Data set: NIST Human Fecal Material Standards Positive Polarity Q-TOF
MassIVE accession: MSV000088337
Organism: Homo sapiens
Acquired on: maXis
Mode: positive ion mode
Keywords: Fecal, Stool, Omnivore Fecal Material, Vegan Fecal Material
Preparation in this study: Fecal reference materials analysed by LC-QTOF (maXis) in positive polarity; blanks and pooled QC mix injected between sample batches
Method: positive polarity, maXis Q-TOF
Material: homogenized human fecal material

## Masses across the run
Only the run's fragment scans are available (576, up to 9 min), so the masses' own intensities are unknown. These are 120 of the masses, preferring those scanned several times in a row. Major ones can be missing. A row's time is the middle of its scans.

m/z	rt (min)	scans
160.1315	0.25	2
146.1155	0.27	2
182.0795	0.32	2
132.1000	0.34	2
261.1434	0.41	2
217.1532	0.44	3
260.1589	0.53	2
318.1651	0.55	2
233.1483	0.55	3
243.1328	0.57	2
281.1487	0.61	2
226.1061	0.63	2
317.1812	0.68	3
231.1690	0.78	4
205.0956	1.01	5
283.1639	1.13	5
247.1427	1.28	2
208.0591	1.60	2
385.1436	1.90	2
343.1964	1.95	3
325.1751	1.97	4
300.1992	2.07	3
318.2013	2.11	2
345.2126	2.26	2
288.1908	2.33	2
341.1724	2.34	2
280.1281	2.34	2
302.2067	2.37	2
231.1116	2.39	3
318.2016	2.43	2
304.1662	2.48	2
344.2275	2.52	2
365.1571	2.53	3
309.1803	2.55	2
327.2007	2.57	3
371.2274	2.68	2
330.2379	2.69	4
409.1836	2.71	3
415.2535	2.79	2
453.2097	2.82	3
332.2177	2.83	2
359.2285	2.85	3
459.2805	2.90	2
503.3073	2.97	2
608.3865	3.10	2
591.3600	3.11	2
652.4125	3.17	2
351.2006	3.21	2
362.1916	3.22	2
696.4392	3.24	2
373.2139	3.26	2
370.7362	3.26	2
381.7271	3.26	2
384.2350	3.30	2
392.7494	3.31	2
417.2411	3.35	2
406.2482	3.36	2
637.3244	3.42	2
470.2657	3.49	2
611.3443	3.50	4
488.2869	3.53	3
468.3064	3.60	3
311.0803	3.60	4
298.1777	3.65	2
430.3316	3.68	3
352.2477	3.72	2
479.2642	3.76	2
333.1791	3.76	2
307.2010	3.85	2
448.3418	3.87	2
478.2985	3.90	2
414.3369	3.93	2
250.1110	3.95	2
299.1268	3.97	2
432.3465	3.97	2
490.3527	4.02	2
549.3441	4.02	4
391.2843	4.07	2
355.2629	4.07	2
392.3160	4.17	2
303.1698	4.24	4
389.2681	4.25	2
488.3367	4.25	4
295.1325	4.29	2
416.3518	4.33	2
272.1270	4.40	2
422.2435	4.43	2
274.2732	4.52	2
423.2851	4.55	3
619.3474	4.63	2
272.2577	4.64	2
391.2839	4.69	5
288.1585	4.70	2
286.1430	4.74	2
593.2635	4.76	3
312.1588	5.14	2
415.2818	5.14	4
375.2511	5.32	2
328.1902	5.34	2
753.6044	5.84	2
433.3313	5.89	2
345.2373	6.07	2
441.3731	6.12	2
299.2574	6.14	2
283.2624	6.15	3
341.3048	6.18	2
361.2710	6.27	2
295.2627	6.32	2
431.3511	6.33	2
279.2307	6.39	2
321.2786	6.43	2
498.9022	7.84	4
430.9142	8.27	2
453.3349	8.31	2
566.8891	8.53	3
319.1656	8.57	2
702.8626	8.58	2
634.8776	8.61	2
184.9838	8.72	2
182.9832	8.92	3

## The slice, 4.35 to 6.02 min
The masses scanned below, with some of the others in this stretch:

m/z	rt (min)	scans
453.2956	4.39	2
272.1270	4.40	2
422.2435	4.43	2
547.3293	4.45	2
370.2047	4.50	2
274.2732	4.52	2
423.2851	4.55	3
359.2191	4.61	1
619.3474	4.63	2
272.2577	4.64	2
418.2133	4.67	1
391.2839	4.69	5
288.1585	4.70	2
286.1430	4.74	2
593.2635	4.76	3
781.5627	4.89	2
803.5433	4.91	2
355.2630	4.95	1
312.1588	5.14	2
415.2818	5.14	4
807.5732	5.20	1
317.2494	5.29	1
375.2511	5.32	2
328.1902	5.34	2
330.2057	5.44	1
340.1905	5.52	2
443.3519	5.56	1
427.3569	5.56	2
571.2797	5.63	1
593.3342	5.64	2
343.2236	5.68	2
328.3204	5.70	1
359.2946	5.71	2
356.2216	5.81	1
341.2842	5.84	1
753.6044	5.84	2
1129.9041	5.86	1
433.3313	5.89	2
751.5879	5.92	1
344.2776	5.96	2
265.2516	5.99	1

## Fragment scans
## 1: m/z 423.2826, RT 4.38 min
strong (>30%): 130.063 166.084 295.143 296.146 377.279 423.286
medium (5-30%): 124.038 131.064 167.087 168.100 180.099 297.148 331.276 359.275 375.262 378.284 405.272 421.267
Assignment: Likely formula C23H38N2O5 ([M+H]+, ion C23H39N2O5+). A better scan would help confirm this. (p = 0.78).
Peaks:
  124.038 C6H6NO2+
  130.063 C9H8N+
  166.084 C9H12NO2+
  168.100 C9H14NO2+
  180.099 C10H14NO2+
  296.146 C15H22NO5+
  375.262 C22H35N2O3+
  377.279 C22H37N2O3+
  405.272 C23H37N2O4+
  423.286 C23H39N2O5+ (precursor)

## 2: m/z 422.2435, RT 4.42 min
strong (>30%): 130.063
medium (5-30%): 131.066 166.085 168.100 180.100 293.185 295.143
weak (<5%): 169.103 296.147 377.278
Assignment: Likely formula C25H31N3O3 ([M+H]+, ion C25H32N3O3+). (p = 0.89).
Peaks:
  130.063 C9H8N+
  166.085 C9H12NO2+
  168.100 C9H14NO2+
  180.100 C10H14NO2+

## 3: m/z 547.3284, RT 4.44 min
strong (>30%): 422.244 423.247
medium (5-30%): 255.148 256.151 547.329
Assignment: Likely formula C32H42N4O4 ([M+H]+, ion C32H43N4O4+). (p = 0.80).
Peaks:
  255.148 C16H19N2O+
  547.329 C32H43N4O4+ (precursor)

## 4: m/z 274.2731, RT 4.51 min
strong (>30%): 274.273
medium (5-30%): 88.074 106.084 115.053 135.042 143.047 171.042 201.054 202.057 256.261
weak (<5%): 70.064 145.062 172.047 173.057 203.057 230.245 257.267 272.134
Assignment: The ion is C16H36NO2+.

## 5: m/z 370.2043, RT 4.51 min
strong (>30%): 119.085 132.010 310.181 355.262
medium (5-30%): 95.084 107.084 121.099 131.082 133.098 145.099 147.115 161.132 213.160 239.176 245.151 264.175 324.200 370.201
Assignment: Tentative composition C19H32NO4S+. (p = 0.61).
Peaks:
  95.084 C7H11+
  107.084 C8H11+
  119.085 C9H11+
  121.099 C9H13+
  132.010 C4H6NO2S+
  145.099 C11H13+
  147.115 C11H15+
  161.132 C12H17+
  213.160 C16H21+
  239.176 C18H23+
  245.151 C16H21O2+
  264.175 C16H26NS+
  310.181 C17H28NO2S+
  370.201 C19H32NO4S+ (precursor)

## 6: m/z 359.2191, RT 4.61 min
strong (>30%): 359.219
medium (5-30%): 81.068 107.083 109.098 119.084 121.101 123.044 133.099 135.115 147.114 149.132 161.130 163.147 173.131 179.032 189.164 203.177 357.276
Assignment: Tentative composition C20H32NaO4+. A better scan would help confirm this. (p = 0.69).
Peaks:
  119.084 C9H11+
  121.101 C9H13+
  123.044 C7H7O2+
  133.099 C10H13+
  135.115 C10H15+
  149.132 C11H17+
  163.147 C12H19+
  173.131 C13H17+
  189.164 C14H21+
  203.177 C15H23+
  359.219 C20H32NaO4+ (precursor)

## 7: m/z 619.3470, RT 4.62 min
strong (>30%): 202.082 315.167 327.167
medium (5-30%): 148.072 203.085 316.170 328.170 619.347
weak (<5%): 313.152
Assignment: [M+Na]+ of C33H48N4O6, probably Stercobilinogen, CCC1C(=O)NC(Cc2[nH]c(Cc3[nH]c(CC4NC(=O)C(C)C4CC)c(C)c3CCC(=O)O)c(CCC(=O)O)c2C)C1C. (p = 0.76).
Chance of each structure for C33H48N4O6 [M+Na]+:
  0.76 Stercobilinogen, CCC1C(=O)NC(Cc2[nH]c(Cc3[nH]c(CC4NC(=O)C(C)C4CC)c(C)c3CCC(=O)O)c(CCC(=O)O)c2C)C1C
  0.24 something else

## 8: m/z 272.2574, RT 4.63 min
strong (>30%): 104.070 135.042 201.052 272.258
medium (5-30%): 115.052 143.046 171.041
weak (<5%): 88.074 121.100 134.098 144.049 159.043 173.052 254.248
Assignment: By mass alone: 104.070 C4H10NO2+, 88.074 C4H10NO+. Formula: undetermined. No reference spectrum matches.

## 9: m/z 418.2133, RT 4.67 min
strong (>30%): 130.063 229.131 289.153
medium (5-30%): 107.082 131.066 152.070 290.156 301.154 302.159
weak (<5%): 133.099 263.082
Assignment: Likely formula C25H27N3O3 ([M+H]+, ion C25H28N3O3+). (p = 0.87).
Peaks:
  107.082 C3H11N2O2+
  130.063 C9H8N+
  133.099 C10H13+
  152.070 C8H10NO2+
  229.131 C14H17N2O+

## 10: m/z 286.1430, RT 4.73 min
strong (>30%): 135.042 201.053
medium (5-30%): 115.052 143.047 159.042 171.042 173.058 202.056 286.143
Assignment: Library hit: Piperine; C17H19NO3; [M+H]+; C1CCCCN1C(=O)C=CC=Cc1ccc2c(c1)OCO2. Isomers are not excluded.
Peaks:
  115.052 C9H7+
  135.042 C8H7O2+
  143.047 C10H7O+
  159.042 C10H7O2+
  171.042 C11H7O2+
  173.058 C11H9O2+ (piece *C=CC=Cc1ccc2c(c1)OCO2)
  201.053 C12H9O3+ (piece *C(=O)C=CC=Cc1ccc2c(c1)OCO2)
  286.143 C17H20NO3+ (precursor)

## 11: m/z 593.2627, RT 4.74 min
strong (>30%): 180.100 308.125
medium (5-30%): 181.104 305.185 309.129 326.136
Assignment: Elutes with scan 10, and the two masses fit one molecule, C17H19NO3, as [M+H]+ there and [2M+Na]+ here. [2M+Na]+ of C17H19NO3, probably Piperine, O=C(C=CC=Cc1ccc2c(c1)OCO2)N1CCCCC1. Another ion of the same compound would help confirm this. (p = 0.86).
Peaks:
  180.100 C10H14NO2+

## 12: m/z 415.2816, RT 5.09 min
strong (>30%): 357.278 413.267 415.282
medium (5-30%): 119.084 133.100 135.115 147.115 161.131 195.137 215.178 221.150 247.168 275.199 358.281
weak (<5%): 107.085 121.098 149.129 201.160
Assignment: Likely Deoxycholic acid, CC(CCC(=O)O)C1CCC2C3CCC4CC(O)CCC4(C)C3CC(O)C12C or a close isomer (C24H40O4, [M+Na]+). (p = 0.87).
Peaks:
  107.085 C8H11+
  119.084 C9H11+
  133.100 C10H13+
  147.115 C11H15+
  161.131 C12H17+
  195.137 C12H19O2+
  215.178 C16H23+
  247.168 C16H23O2+
  275.199 C18H27O2+
  357.278 C24H37O2+
  415.282 C24H40NaO4+ (precursor)
Chance of each structure for C24H40O4 [M+Na]+:
  0.38 Deoxycholic acid, CC(CCC(=O)O)C1CCC2C3CCC4CC(O)CCC4(C)C3CC(O)C12C
  0.08 ChenoDeoxyCholic acid, CC(CCC(=O)O)C1CCC2C3C(O)CC4CC(O)CCC4(C)C3CCC12C
  0.06 CC(CCC(=O)O)C1CCC2C3CCC4CC(O)CCC4(C)C3C(O)CC12C
  0.04 1beta,3alpha-Dihydroxy-5beta-cholan-24-oic Acid, CC(CCC(=O)O)C1CCC2C3CCC4CC(O)CC(O)C4(C)C3CCC12C
  0.03 Avideoxycholic acid, CC(CCC(=O)O)C1C(O)CC2C3CCC4CC(O)CCC4(C)C3CCC21C
  0.41 something else

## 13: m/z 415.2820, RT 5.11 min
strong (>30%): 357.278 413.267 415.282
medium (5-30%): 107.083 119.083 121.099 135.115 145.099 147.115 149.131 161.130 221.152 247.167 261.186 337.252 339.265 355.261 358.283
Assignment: The ion is C24H40NaO4+.

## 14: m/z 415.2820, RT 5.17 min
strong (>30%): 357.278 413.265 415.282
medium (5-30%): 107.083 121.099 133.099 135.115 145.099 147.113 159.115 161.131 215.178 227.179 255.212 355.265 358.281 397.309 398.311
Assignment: The ion is C24H40NaO4+.

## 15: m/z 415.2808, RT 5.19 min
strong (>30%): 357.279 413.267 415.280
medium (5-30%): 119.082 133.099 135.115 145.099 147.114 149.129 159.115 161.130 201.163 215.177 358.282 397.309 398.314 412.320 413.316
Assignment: The ion is C24H40NaO4+. (p = 1.00).
Peaks:
  135.115 C10H15+
  145.099 C11H13+
  159.115 C12H15+
  161.130 C12H17+
  201.163 C15H21+
  357.279 C24H37O2+
  415.280 C24H40NaO4+ (precursor)

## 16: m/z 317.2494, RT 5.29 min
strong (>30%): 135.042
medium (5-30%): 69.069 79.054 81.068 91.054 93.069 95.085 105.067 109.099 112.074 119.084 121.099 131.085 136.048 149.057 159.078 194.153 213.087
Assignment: Tentative composition C21H33O2+. A better scan would help confirm this. (p = 0.82).
Peaks:
  69.069 C5H9+
  79.054 C6H7+
  81.068 C6H9+
  91.054 C7H7+
  93.069 C7H9+
  95.085 C7H11+
  105.067 C8H9+
  109.099 C8H13+
  119.084 C9H11+
  121.099 C9H13+
  131.085 C10H11+
  135.042 C8H7O2+
  149.057 C9H9O2+
  159.078 C11H11O+

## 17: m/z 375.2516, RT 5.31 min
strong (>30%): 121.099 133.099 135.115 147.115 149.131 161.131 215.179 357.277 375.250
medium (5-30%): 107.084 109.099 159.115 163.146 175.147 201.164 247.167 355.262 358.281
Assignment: Tentative composition C23H35O4+. (p = 0.78).
Peaks:
  107.084 C8H11+
  109.099 C8H13+
  121.099 C9H13+
  133.099 C10H13+
  135.115 C10H15+
  147.115 C11H15+
  149.131 C11H17+
  159.115 C12H15+
  161.131 C12H17+
  163.146 C12H19+
  175.147 C13H19+
  201.164 C15H21+
  215.179 C16H23+
  247.167 C16H23O2+
  375.250 C23H35O4+ (precursor)

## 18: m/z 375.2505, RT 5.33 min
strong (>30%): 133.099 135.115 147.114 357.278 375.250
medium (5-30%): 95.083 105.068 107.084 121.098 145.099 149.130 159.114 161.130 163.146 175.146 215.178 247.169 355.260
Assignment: Tentative composition C23H35O4+. (p = 0.78).
Peaks:
  95.083 C7H11+
  105.068 C8H9+
  107.084 C8H11+
  121.098 C9H13+
  133.099 C10H13+
  135.115 C10H15+
  145.099 C11H13+
  147.114 C11H15+
  149.130 C11H17+
  159.114 C12H15+
  161.130 C12H17+
  163.146 C12H19+
  175.146 C13H19+
  215.178 C16H23+
  247.169 C16H23O2+
  375.250 C23H35O4+ (precursor)

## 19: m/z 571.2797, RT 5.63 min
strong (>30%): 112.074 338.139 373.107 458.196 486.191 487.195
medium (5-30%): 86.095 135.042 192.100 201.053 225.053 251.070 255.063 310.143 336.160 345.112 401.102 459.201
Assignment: The ion is C34H39N2O6+. (p = 0.99). Likely class: Benzodioxoles.
Peaks:
  86.095 C5H12N+
  112.074 C6H10NO+
  135.042 C8H7O2+
  192.100 C11H14NO2+
  201.053 C12H9O3+
  225.053 C14H9O3+
  251.070 C16H11O3+
  255.063 C15H11O4+
  345.112 C22H17O4+
  373.107 C23H17O5+
  401.102 C24H17O6+

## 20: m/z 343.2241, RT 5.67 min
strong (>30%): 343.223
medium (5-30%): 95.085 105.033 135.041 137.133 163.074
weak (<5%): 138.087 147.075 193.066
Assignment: Tentative composition C22H31O3+. A better scan would help confirm this. (p = 0.69).
Peaks:
  95.085 C7H11+
  105.033 C7H5O+
  135.041 C8H7O2+
  163.074 C10H11O2+
  343.223 C22H31O3+ (precursor)

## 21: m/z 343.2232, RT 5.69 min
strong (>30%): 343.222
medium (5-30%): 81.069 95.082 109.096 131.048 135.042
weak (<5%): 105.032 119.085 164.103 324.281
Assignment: Tentative composition C22H31O3+. A better scan would help confirm this. (p = 0.67).
Peaks:
  81.069 C6H9+
  105.032 C7H5O+
  119.085 C9H11+
  131.048 C9H7O+
  135.042 C8H7O2+
  343.222 C22H31O3+ (precursor)

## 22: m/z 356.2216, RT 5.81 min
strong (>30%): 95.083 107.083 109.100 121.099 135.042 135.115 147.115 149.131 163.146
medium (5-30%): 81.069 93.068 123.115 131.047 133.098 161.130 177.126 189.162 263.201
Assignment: Tentative composition C22H30NO3+. (p = 0.88).
Peaks:
  81.069 C6H9+
  93.068 C7H9+
  95.083 C7H11+
  107.083 C8H11+
  109.100 C8H13+
  121.099 C9H13+
  123.115 C9H15+
  131.047 C9H7O+
  135.042 C8H7O2+
  135.115 C10H15+
  147.115 C11H15+
  149.131 C11H17+
  161.130 C12H17+
  163.146 C12H19+
  177.126 C12H17O+
  189.162 C14H21+

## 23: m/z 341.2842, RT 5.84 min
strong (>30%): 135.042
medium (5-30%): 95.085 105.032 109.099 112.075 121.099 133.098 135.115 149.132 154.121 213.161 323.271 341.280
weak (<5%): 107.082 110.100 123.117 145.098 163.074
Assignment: The ion is C24H37O+. A better scan would help confirm this. Some main peaks are unassigned, so the spectrum may be mixed.

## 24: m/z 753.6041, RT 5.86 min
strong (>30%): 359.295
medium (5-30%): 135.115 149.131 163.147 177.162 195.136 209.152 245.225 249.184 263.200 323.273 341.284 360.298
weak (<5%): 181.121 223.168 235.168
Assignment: The ion is C48H81O6+.

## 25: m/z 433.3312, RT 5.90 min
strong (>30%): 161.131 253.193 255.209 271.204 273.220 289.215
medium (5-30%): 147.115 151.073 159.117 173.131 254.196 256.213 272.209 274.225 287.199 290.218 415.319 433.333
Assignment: Likely formula C27H44O4 ([M+H]+, ion C27H45O4+). (p = 0.84).
Peaks:
  147.115 C11H15+
  151.073 C9H11O2+
  159.117 C12H15+
  161.131 C12H17+
  173.131 C13H17+
  255.209 C19H27+
  271.204 C19H27O+
  273.220 C19H29O+
  287.199 C19H27O2+
  289.215 C19H29O2+
  415.319 C27H43O3+

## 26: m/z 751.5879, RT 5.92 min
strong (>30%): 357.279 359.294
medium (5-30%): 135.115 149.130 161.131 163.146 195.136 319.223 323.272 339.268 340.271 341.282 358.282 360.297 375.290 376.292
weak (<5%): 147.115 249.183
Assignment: Likely formula C48H78O6 ([M+H]+, ion C48H79O6+). (p = 0.82).
Peaks:
  135.115 C10H15+
  147.115 C11H15+
  149.130 C11H17+
  161.131 C12H17+
  163.146 C12H19+
  195.136 C12H19O2+
  249.183 C16H25O2+
  319.223 C20H31O3+
  323.272 C24H35+
  339.268 C24H35O+
  341.282 C24H37O+
  357.279 C24H37O2+
  359.294 C24H39O2+
Chance of each structure for C48H78O6 [M+H]+:
  0.12 CC(CCC(=O)O)C1CCC2C3CCC4CC(OC(=O)CCC(C)C5CCC6C7CC(O)C8CC(O)CCC8(C)C7CCC56C)CCC4(C)C3CCC12C
  0.09 CC(CCC(=O)OC1CCC2(C)C(CCC3C2CC(O)C2(C)C(C(C)CCC(=O)O)CCC32)C1)C1CCC2C3CCC4CC(O)CCC4(C)C3CCC12C
  0.08 CC(CCC(=O)O)C1CCC2C3CCC4CC(OC(=O)CCC(C)C5CCC6C7CCC8CC(O)CCC8(C)C7CC(O)C56C)CCC4(C)C3CCC12C
  0.06 CC(CCC(=O)OC1CCC2(C)C(C1)CC(O)C1C2CCC2(C)C(C(C)CCC(=O)O)CCC12)C1CCC2C3CCC4CC(O)CCC4(C)C3CCC12C (in silico)
  0.05 CC(CCC(=O)O)C1CCC2C3CCC4CC(OC(=O)CCC(C)C5CCC6C7C(O)CC8CC(O)CCC8(C)C7CCC56C)CCC4(C)C3CCC12C
  0.60 something else

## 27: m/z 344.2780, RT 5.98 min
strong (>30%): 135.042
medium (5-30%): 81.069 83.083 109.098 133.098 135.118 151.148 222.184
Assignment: Tentative composition C19H38NO4+. (p = 0.70).
Peaks:
  81.069 C6H9+
  83.083 C6H11+
  135.042 C8H7O2+

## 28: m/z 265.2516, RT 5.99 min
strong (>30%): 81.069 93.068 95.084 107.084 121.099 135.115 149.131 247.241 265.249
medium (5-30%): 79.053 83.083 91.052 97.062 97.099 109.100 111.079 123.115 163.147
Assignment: The ion is C18H33O+. A better scan would help confirm this. (p = 0.97).
Peaks:
  79.053 C6H7+
  81.069 C6H9+
  83.083 C6H11+
  91.052 C7H7+
  93.068 C7H9+
  95.084 C7H11+
  97.062 C6H9O+
  97.099 C7H13+
  107.084 C8H11+
  109.100 C8H13+
  111.079 C7H11O+
  121.099 C9H13+
  123.115 C9H15+
  135.115 C10H15+
  149.131 C11H17+
  163.147 C12H19+
  247.241 C18H31+
  265.249 C18H33O+ (precursor)

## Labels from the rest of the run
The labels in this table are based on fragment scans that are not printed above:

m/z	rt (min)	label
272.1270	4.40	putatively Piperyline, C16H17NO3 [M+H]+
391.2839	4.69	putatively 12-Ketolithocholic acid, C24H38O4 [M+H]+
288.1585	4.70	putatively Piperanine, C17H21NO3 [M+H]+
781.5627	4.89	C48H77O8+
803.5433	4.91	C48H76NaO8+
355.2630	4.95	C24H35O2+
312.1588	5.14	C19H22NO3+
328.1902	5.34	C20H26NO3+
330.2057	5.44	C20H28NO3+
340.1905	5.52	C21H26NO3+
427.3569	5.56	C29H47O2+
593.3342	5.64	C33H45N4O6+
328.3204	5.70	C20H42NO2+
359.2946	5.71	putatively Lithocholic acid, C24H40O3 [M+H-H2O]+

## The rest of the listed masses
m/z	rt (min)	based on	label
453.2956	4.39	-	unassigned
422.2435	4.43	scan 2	probably C25H31N3O3 [M+H]+
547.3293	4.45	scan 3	probably C32H42N4O4 [M+H]+
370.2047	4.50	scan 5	tentatively C19H32NO4S+
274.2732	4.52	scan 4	probably C16H36NO2+
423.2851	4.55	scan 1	probably C23H38N2O5 [M+H]+
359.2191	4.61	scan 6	tentatively C20H32NaO4+
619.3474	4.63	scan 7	likely Stercobilinogen, C33H48N4O6 [M+Na]+
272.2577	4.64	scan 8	unassigned
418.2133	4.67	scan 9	probably C25H27N3O3 [M+H]+
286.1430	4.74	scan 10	putatively Piperine, C17H19NO3 [M+H]+
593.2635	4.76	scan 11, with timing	probably [2M+Na]+ of the molecule that gives 286.1430 (putatively Piperine)
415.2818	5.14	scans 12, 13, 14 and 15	likely Deoxycholic acid or an isomer, C24H40O4 [M+Na]+
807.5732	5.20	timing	probably [2M+Na]+ of the molecule that gives 415.2818 (likely Deoxycholic acid or an isomer)
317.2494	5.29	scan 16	tentatively C21H33O2+
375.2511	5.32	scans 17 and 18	tentatively C23H35O4+
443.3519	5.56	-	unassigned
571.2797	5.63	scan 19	C34H39N2O6+
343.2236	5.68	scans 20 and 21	tentatively C22H31O3+
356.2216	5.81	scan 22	tentatively C22H30NO3+
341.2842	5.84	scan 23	probably C24H37O+ (the spectrum may be mixed)
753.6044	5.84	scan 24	probably C48H81O6+
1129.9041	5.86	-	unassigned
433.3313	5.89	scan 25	probably C27H44O4 [M+H]+
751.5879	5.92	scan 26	probably C48H78O6 [M+H]+
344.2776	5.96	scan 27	tentatively C19H38NO4+
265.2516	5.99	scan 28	probably C18H33O+

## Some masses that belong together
- At 4.74 min, 2 masses probably come from one molecule, putatively Piperine (C17H19NO3): 286.1430 [M+H]+ and 593.2635 [2M+Na]+.
- At 5.14 min, 2 masses probably come from one molecule, likely Deoxycholic acid or an isomer (C24H40O4): 415.2818 [M+Na]+ and 807.5732 [2M+Na]+.